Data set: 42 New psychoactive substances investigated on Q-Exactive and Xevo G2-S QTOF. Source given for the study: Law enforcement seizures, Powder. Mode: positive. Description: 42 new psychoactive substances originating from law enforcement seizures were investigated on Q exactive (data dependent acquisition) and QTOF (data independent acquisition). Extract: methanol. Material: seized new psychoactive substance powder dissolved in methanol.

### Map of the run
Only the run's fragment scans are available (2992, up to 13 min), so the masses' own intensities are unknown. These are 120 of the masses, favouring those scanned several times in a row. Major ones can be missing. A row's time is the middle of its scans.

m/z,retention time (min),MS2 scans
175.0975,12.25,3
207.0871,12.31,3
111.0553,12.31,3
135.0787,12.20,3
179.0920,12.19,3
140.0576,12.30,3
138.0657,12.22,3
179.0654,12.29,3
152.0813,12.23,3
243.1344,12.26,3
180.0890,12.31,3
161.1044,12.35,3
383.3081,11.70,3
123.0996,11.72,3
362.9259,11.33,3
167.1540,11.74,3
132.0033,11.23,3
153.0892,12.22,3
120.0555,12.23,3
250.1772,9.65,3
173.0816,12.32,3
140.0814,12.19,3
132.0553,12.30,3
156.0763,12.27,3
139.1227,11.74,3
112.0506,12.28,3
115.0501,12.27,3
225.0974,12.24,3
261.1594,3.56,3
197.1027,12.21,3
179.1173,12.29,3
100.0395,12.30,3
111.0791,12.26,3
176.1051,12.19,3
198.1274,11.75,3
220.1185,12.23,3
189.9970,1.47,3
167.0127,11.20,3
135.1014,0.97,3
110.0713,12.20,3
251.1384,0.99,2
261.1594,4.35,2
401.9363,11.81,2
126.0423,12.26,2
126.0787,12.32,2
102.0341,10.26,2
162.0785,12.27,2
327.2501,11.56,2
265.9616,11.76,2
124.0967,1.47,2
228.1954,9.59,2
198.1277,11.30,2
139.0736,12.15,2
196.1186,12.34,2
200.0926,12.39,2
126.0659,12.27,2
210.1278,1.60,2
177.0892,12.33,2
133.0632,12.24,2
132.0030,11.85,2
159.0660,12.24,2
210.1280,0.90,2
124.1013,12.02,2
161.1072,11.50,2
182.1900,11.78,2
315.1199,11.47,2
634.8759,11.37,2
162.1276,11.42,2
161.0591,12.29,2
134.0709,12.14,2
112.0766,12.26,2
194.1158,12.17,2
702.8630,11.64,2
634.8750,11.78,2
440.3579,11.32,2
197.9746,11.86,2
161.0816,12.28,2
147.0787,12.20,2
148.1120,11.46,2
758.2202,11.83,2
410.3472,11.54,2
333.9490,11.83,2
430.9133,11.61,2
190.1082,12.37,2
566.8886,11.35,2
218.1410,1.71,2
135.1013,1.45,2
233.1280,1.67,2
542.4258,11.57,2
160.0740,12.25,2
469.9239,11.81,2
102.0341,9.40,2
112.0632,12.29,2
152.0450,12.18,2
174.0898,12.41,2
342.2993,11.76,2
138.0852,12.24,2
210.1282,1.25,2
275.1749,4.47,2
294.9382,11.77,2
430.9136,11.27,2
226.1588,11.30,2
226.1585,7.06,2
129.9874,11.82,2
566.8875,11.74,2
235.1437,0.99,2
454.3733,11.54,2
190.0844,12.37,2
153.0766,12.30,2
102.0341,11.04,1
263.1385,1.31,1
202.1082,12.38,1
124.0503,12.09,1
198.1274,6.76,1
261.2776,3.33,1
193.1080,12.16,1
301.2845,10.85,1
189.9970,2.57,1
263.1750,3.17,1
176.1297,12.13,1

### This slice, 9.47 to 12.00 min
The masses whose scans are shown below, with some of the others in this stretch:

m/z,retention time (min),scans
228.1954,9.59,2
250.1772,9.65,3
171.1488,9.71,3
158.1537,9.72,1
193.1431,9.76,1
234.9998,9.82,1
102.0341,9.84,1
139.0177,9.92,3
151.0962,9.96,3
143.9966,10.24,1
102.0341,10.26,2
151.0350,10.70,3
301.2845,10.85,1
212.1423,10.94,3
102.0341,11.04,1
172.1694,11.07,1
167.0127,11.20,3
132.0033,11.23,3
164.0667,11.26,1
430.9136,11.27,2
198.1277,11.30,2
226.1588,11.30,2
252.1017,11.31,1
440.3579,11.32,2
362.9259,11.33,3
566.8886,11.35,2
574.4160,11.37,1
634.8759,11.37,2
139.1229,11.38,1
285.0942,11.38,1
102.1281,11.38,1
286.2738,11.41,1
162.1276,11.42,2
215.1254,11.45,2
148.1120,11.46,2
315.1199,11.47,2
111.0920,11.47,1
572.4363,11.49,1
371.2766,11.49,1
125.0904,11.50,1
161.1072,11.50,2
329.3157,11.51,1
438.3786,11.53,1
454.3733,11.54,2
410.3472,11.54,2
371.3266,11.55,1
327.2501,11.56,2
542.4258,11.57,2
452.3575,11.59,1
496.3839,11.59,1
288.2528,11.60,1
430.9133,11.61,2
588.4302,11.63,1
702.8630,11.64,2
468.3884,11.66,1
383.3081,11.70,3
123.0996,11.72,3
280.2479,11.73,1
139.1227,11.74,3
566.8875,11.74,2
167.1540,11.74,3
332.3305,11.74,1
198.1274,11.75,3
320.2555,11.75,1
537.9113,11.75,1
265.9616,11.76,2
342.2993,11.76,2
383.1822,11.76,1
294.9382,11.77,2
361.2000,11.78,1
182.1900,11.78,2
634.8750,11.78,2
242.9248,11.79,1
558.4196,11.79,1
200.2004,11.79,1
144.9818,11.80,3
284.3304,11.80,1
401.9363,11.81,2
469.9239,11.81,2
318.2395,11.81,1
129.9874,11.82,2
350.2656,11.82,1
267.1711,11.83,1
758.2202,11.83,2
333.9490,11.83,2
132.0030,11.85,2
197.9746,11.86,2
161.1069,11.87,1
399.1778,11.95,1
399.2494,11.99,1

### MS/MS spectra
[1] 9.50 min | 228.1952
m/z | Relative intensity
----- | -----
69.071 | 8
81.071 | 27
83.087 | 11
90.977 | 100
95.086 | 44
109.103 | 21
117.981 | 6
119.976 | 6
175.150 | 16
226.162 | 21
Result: The ion is C13H26NO2+. Some main peaks are unassigned, so the spectrum may be mixed.

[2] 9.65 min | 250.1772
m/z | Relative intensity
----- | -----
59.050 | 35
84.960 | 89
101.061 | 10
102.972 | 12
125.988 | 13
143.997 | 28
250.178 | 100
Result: Best ion formula, uncertain: C13H25NNaO2+. Another ion of the same compound would help confirm this.

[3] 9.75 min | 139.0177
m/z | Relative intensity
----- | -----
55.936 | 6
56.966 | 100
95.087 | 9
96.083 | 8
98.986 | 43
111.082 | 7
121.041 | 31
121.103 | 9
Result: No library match. Formula: undetermined.

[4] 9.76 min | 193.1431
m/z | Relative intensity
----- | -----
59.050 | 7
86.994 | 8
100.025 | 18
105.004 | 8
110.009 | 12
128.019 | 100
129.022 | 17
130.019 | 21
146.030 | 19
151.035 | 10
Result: Best ion formula, uncertain: C12H18NO+. What was isolated is the M+1 isotope of that ion.

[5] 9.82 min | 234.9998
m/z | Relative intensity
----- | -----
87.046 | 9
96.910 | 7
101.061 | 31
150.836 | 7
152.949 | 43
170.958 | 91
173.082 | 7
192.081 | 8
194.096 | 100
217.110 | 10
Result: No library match. Formula: undetermined. Low-mass fragments fit 87.046 C4H7O2+.

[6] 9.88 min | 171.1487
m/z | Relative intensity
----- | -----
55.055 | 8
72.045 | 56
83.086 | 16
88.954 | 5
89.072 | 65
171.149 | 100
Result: Ion C9H19N2O+, likely [M+H]+ of C9H18N2O; structure open.
Fragment ions:
  171.149: C9H19N2O+ (precursor)
  89.072: C3H9N2O+
  83.086: C6H11+
  72.045: C3H6NO+
  55.055: C4H7+
Candidates for C9H18N2O [M+H]+, with the chance of each:
  3-Cyclohexyl-1,1-dimethylurea, CN(C)C(=O)NC1CCCCC1, p=0.28
  none of these, p=0.72

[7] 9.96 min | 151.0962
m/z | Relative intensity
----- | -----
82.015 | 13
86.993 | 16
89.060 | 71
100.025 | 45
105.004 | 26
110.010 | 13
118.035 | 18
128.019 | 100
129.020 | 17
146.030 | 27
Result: The ion is C6H15O4+. This scan alone may not settle the call.

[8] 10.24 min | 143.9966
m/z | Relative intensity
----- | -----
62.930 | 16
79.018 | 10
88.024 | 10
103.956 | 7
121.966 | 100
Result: Reads as inorganic or metal-containing ion.

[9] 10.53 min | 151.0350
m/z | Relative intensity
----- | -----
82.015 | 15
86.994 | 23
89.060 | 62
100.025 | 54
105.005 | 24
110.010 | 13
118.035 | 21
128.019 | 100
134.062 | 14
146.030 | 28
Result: Probably not a sample metabolite as such: magnesium adduct ion, MgC5H7N2O2+.

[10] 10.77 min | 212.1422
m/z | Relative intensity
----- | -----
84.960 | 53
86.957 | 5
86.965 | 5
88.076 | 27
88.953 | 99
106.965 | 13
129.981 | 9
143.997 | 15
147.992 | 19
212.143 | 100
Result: Best ion formula, uncertain: C13H19NNa+. Another ion of the same compound would help confirm this. Some main peaks are unassigned, so the spectrum may be mixed.

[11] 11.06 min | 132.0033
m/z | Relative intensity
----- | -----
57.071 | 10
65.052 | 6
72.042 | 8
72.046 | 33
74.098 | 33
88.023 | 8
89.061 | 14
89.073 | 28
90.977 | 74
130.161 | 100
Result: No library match. Formula: undetermined.

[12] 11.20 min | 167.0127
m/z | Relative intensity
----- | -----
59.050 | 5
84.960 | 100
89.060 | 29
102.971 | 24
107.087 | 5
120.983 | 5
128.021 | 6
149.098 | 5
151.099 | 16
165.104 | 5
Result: Reads as inorganic or metal-containing ion.

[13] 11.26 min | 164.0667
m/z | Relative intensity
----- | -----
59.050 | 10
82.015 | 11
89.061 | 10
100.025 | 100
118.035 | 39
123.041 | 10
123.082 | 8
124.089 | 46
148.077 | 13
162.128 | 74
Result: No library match. Formula: undetermined.

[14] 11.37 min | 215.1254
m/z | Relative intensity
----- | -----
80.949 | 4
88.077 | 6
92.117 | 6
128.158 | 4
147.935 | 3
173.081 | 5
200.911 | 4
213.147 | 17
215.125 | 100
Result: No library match. Formula: undetermined. Losses from the precursor: C3H6 to 173.081.

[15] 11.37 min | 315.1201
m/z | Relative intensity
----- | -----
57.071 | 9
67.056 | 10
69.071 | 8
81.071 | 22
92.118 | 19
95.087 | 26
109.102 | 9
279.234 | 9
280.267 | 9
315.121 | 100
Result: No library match. Formula: undetermined. Low-mass fragments fit 109.102 C8H13+, 95.087 C7H11+, 81.071 C6H9+, 69.071 C5H9+, 67.056 C5H7+, 57.071 C4H9+.

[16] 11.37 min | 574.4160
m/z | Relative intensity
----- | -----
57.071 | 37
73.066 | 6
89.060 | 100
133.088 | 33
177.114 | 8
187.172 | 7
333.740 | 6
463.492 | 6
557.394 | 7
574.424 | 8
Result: Tentatively CCCCCCCOCCOCCOCCOCCOCCOCCOCCOCCOCCOCCO (C27H56O11, [M+NH4]+). Likely class: Organooxygen compounds.
Fragment ions:
  574.424: C27H60NO11+ (precursor)
  557.394: C27H57O11+
  187.172: C11H23O2+
  177.114: C8H17O4+
  133.088: C6H13O3+
  89.060: C4H9O2+
  73.066: C4H9O+
  57.071: C4H9+
Candidates for C27H56O11 [M+NH4]+, with the chance of each:
  CCCCCCCOCCOCCOCCOCCOCCOCCOCCOCCOCCOCCO, p=0.63
  none of these, p=0.37

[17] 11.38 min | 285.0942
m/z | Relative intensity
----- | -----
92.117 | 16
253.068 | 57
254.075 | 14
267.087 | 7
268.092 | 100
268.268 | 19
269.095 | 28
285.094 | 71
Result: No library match. Candidate ion formulas, none certain: C17H17O2S+ 0.51. The first would be C17H16O2S as [M+H]+. If C17H17O2S+: assigned ions: 267.087 C17H15OS+, 253.068 C16H13OS+. Losses from the precursor: CH4O to 253.068.

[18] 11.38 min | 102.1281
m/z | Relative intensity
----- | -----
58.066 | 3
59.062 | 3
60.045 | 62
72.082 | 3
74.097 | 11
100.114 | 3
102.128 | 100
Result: The ion is C6H16N+.

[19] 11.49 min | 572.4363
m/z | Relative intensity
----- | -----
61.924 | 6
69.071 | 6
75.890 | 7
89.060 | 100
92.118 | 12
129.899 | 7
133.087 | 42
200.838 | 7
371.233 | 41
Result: Ion C28H62NO10+, likely [M+NH4]+ of C28H58O10; structure open.
Fragment ions:
  133.087: C6H13O3+
  89.060: C4H9O2+
  69.071: C5H9+
Candidates for C28H58O10 [M+NH4]+, with the chance of each:
  CCCCCCCCCCOCCOCCOCCOCCOCCOCCOCCOCCOCCO, p=0.43
  CCCCCOCCOCCOCCOCCOCCOCCOCCOCCOCCOCCCCC, p=0.08
  CCCCCCOCCOCCOCCOCCOCCOCCOCCOCCOCCOCCCC, p=0.06
  none of these, p=0.43

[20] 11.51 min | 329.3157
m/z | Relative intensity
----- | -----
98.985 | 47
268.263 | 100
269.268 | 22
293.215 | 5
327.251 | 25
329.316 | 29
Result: Tentatively N,N-dimethyl-3-(tetradecanoylamino)propan-1-amine oxide, CCCCCCCCCCCCCC(=O)NCCC[N+](C)(C)[O-] or a related isomer (C19H40N2O2, [M+H]+). Likely class: Fatty Acyls. This scan alone may not settle the call.
Fragment ions:
  329.316: C19H41N2O2+ (precursor)
  268.263: C17H34NO+

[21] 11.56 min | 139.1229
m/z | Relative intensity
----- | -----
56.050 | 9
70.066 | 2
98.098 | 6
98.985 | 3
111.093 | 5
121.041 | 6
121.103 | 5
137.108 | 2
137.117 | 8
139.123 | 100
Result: The ion is C8H15N2+.

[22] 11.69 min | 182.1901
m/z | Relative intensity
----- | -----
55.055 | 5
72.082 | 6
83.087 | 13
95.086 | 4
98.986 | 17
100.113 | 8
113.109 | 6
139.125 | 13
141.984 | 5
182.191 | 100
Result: The ion is C12H24N+.

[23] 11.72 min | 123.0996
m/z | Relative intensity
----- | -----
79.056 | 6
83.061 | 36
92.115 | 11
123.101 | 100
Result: Best ion formula, uncertain: C8H12N+. What was isolated is the M+1 isotope of that ion.

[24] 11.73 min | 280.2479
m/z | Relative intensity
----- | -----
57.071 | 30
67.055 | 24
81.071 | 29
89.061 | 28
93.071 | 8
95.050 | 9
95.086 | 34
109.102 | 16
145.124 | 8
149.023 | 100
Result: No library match. Formula: undetermined. Low-mass fragments fit 67.055 C5H7+, 57.071 C4H9+.

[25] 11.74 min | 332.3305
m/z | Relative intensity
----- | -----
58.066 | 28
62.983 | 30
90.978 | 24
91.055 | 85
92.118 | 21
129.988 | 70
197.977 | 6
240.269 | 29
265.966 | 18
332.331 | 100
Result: Benzyl-dimethyl-tetradecylammonium, CCCCCCCCCCCCCC[N+](C)(C)Cc1ccccc1 or a close isomer (C23H42N, [M]+).

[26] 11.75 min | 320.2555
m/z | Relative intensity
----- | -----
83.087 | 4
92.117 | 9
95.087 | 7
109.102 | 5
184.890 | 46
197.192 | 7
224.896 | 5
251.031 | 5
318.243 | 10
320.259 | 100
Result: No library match. Formula: undetermined. Low-mass fragments fit 109.102 C8H13+, 95.087 C7H11+, 83.087 C6H11+.

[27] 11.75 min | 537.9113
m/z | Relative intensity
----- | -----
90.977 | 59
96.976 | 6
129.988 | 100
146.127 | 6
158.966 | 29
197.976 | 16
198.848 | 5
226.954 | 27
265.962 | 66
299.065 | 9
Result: Reads as inorganic or metal-containing ion.

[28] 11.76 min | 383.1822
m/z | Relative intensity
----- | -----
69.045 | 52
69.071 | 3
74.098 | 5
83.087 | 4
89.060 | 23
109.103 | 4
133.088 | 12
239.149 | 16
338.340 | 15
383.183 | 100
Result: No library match. Formula: undetermined. Low-mass fragments fit 109.103 C8H13+, 89.060 C4H9O2+, 83.087 C6H11+, 74.098 C4H12N+, 69.071 C5H9+, 69.045 C3H5N2+. Commonly read as 89.060 (polyethylene glycol unit), though other structures fit.

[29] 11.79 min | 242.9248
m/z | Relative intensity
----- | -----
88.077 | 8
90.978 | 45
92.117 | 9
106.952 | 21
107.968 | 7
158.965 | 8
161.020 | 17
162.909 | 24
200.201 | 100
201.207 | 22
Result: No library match. Formula: undetermined.

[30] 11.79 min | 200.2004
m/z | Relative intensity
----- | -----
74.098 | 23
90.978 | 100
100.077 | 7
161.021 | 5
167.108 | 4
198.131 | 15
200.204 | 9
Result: Best ion formula, uncertain: C12H26NO+. Another ion of the same compound would help confirm this. Some main peaks are unassigned, so the spectrum may be mixed.

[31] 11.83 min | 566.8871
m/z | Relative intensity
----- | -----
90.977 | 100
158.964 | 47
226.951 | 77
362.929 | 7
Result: Reads as salt cluster ion.

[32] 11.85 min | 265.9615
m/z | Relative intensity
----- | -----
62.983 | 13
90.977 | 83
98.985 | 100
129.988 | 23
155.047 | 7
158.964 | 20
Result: Reads as inorganic or metal-containing ion.

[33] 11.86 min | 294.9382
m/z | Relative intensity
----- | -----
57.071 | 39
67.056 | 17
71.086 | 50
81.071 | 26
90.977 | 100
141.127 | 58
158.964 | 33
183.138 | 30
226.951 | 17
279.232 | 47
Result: Reads as salt cluster ion. This scan alone may not settle the call.

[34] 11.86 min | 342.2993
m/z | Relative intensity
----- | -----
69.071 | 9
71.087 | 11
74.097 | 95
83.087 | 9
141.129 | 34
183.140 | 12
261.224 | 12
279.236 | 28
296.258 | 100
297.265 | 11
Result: Ion C20H40NO3+, likely [M+H]+ of C20H39NO3; structure open.
Fragment ions:
  296.258: C18H34NO2+
  261.224: C18H29O+
  183.140: C11H19O2+
  141.129: C9H17O+
  83.087: C6H11+
  74.097: C4H12N+
  71.087: C5H11+
  69.071: C5H9+

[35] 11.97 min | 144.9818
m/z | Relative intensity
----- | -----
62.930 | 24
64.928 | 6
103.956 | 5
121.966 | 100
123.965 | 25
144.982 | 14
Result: Reads as inorganic or metal-containing ion.

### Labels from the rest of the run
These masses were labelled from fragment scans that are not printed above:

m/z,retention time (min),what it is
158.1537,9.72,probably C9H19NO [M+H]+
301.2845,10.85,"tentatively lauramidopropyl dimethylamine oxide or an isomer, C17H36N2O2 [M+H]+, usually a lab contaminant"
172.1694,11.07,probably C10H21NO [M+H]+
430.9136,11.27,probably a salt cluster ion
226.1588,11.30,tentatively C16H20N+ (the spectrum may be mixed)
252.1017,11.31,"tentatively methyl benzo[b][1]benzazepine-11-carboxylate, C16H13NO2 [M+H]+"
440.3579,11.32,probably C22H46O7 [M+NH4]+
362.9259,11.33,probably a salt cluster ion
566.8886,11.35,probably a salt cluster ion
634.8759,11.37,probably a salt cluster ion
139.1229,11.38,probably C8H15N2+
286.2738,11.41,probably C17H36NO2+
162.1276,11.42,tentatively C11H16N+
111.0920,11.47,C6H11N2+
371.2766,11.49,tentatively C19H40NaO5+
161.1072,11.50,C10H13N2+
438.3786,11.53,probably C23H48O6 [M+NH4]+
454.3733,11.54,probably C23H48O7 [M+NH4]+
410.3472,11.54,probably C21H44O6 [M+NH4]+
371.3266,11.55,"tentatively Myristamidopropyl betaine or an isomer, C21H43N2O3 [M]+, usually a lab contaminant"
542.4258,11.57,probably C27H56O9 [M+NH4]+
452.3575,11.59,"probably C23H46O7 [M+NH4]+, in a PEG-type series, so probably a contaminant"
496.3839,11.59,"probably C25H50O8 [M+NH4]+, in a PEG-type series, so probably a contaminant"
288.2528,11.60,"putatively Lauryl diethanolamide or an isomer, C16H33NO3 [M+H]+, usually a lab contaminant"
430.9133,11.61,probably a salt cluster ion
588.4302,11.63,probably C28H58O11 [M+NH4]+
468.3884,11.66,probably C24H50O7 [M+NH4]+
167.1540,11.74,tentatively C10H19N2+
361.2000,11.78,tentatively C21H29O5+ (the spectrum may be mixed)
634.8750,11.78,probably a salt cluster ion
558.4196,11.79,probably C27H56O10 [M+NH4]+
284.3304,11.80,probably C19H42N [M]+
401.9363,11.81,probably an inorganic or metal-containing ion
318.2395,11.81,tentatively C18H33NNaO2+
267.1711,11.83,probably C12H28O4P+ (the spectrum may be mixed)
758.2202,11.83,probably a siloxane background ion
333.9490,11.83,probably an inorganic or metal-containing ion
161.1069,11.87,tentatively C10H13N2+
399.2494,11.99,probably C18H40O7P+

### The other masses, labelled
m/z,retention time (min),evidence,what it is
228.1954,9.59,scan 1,probably C13H26NO2+ (the spectrum may be mixed)
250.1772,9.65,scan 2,tentatively C13H25NNaO2+
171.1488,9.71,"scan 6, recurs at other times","probably C9H18N2O [M+H]+ (perhaps background, or a peak's tail)"
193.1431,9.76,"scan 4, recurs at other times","perhaps an isotope peak of C12H18NO+ (perhaps background, or a peak's tail)"
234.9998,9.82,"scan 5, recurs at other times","unassigned (perhaps background, or a peak's tail)"
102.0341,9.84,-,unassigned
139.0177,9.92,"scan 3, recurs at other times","unassigned (perhaps background, or a peak's tail)"
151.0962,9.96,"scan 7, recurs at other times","probably C6H15O4+ (perhaps background, or a peak's tail)"
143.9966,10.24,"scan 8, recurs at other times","probably an inorganic or metal-containing ion (perhaps background, or a peak's tail)"
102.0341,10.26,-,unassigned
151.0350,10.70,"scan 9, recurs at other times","probably a magnesium adduct ion (perhaps background, or a peak's tail)"
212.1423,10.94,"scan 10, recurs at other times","tentatively C13H19NNa+ (the spectrum may be mixed) (perhaps background, or a peak's tail)"
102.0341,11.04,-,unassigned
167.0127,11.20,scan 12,probably an inorganic or metal-containing ion
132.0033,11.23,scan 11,unassigned
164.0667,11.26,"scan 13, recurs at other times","unassigned (perhaps background, or a peak's tail)"
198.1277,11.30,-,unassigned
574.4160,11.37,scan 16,"tentatively CCCCCCCOCCOCCOCCOCCOCCOCCOCCOCCOCCOCCO, C27H56O11 [M+NH4]+, usually a lab contaminant"
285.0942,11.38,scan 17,unassigned
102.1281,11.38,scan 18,probably C6H16N+
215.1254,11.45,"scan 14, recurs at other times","unassigned (perhaps background, or a peak's tail)"
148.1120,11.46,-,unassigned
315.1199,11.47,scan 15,unassigned
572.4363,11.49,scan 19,probably C28H58O10 [M+NH4]+
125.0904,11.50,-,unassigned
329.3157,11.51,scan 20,"tentatively N,N-dimethyl-3-(tetradecanoylamino)propan-1-amine oxide or an isomer, C19H40N2O2 [M+H]+, usually a lab contaminant"
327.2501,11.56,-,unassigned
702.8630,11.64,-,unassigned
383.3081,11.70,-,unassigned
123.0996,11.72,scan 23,perhaps an isotope peak of C8H12N+
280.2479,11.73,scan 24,unassigned
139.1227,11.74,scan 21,probably C8H15N2+
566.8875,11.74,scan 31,probably a salt cluster ion
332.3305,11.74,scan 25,"likely Benzyl-dimethyl-tetradecylammonium or an isomer, C23H42N [M]+, usually a lab contaminant"
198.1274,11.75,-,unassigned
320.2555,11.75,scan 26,unassigned
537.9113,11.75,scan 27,probably an inorganic or metal-containing ion
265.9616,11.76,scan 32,probably an inorganic or metal-containing ion
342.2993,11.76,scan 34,probably C20H39NO3 [M+H]+
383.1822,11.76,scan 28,unassigned
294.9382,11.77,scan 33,probably a salt cluster ion
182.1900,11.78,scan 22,probably C12H24N+
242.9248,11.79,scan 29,unassigned
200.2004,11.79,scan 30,tentatively C12H26NO+ (the spectrum may be mixed)
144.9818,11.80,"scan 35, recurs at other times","probably an inorganic or metal-containing ion (perhaps background, or a peak's tail)"
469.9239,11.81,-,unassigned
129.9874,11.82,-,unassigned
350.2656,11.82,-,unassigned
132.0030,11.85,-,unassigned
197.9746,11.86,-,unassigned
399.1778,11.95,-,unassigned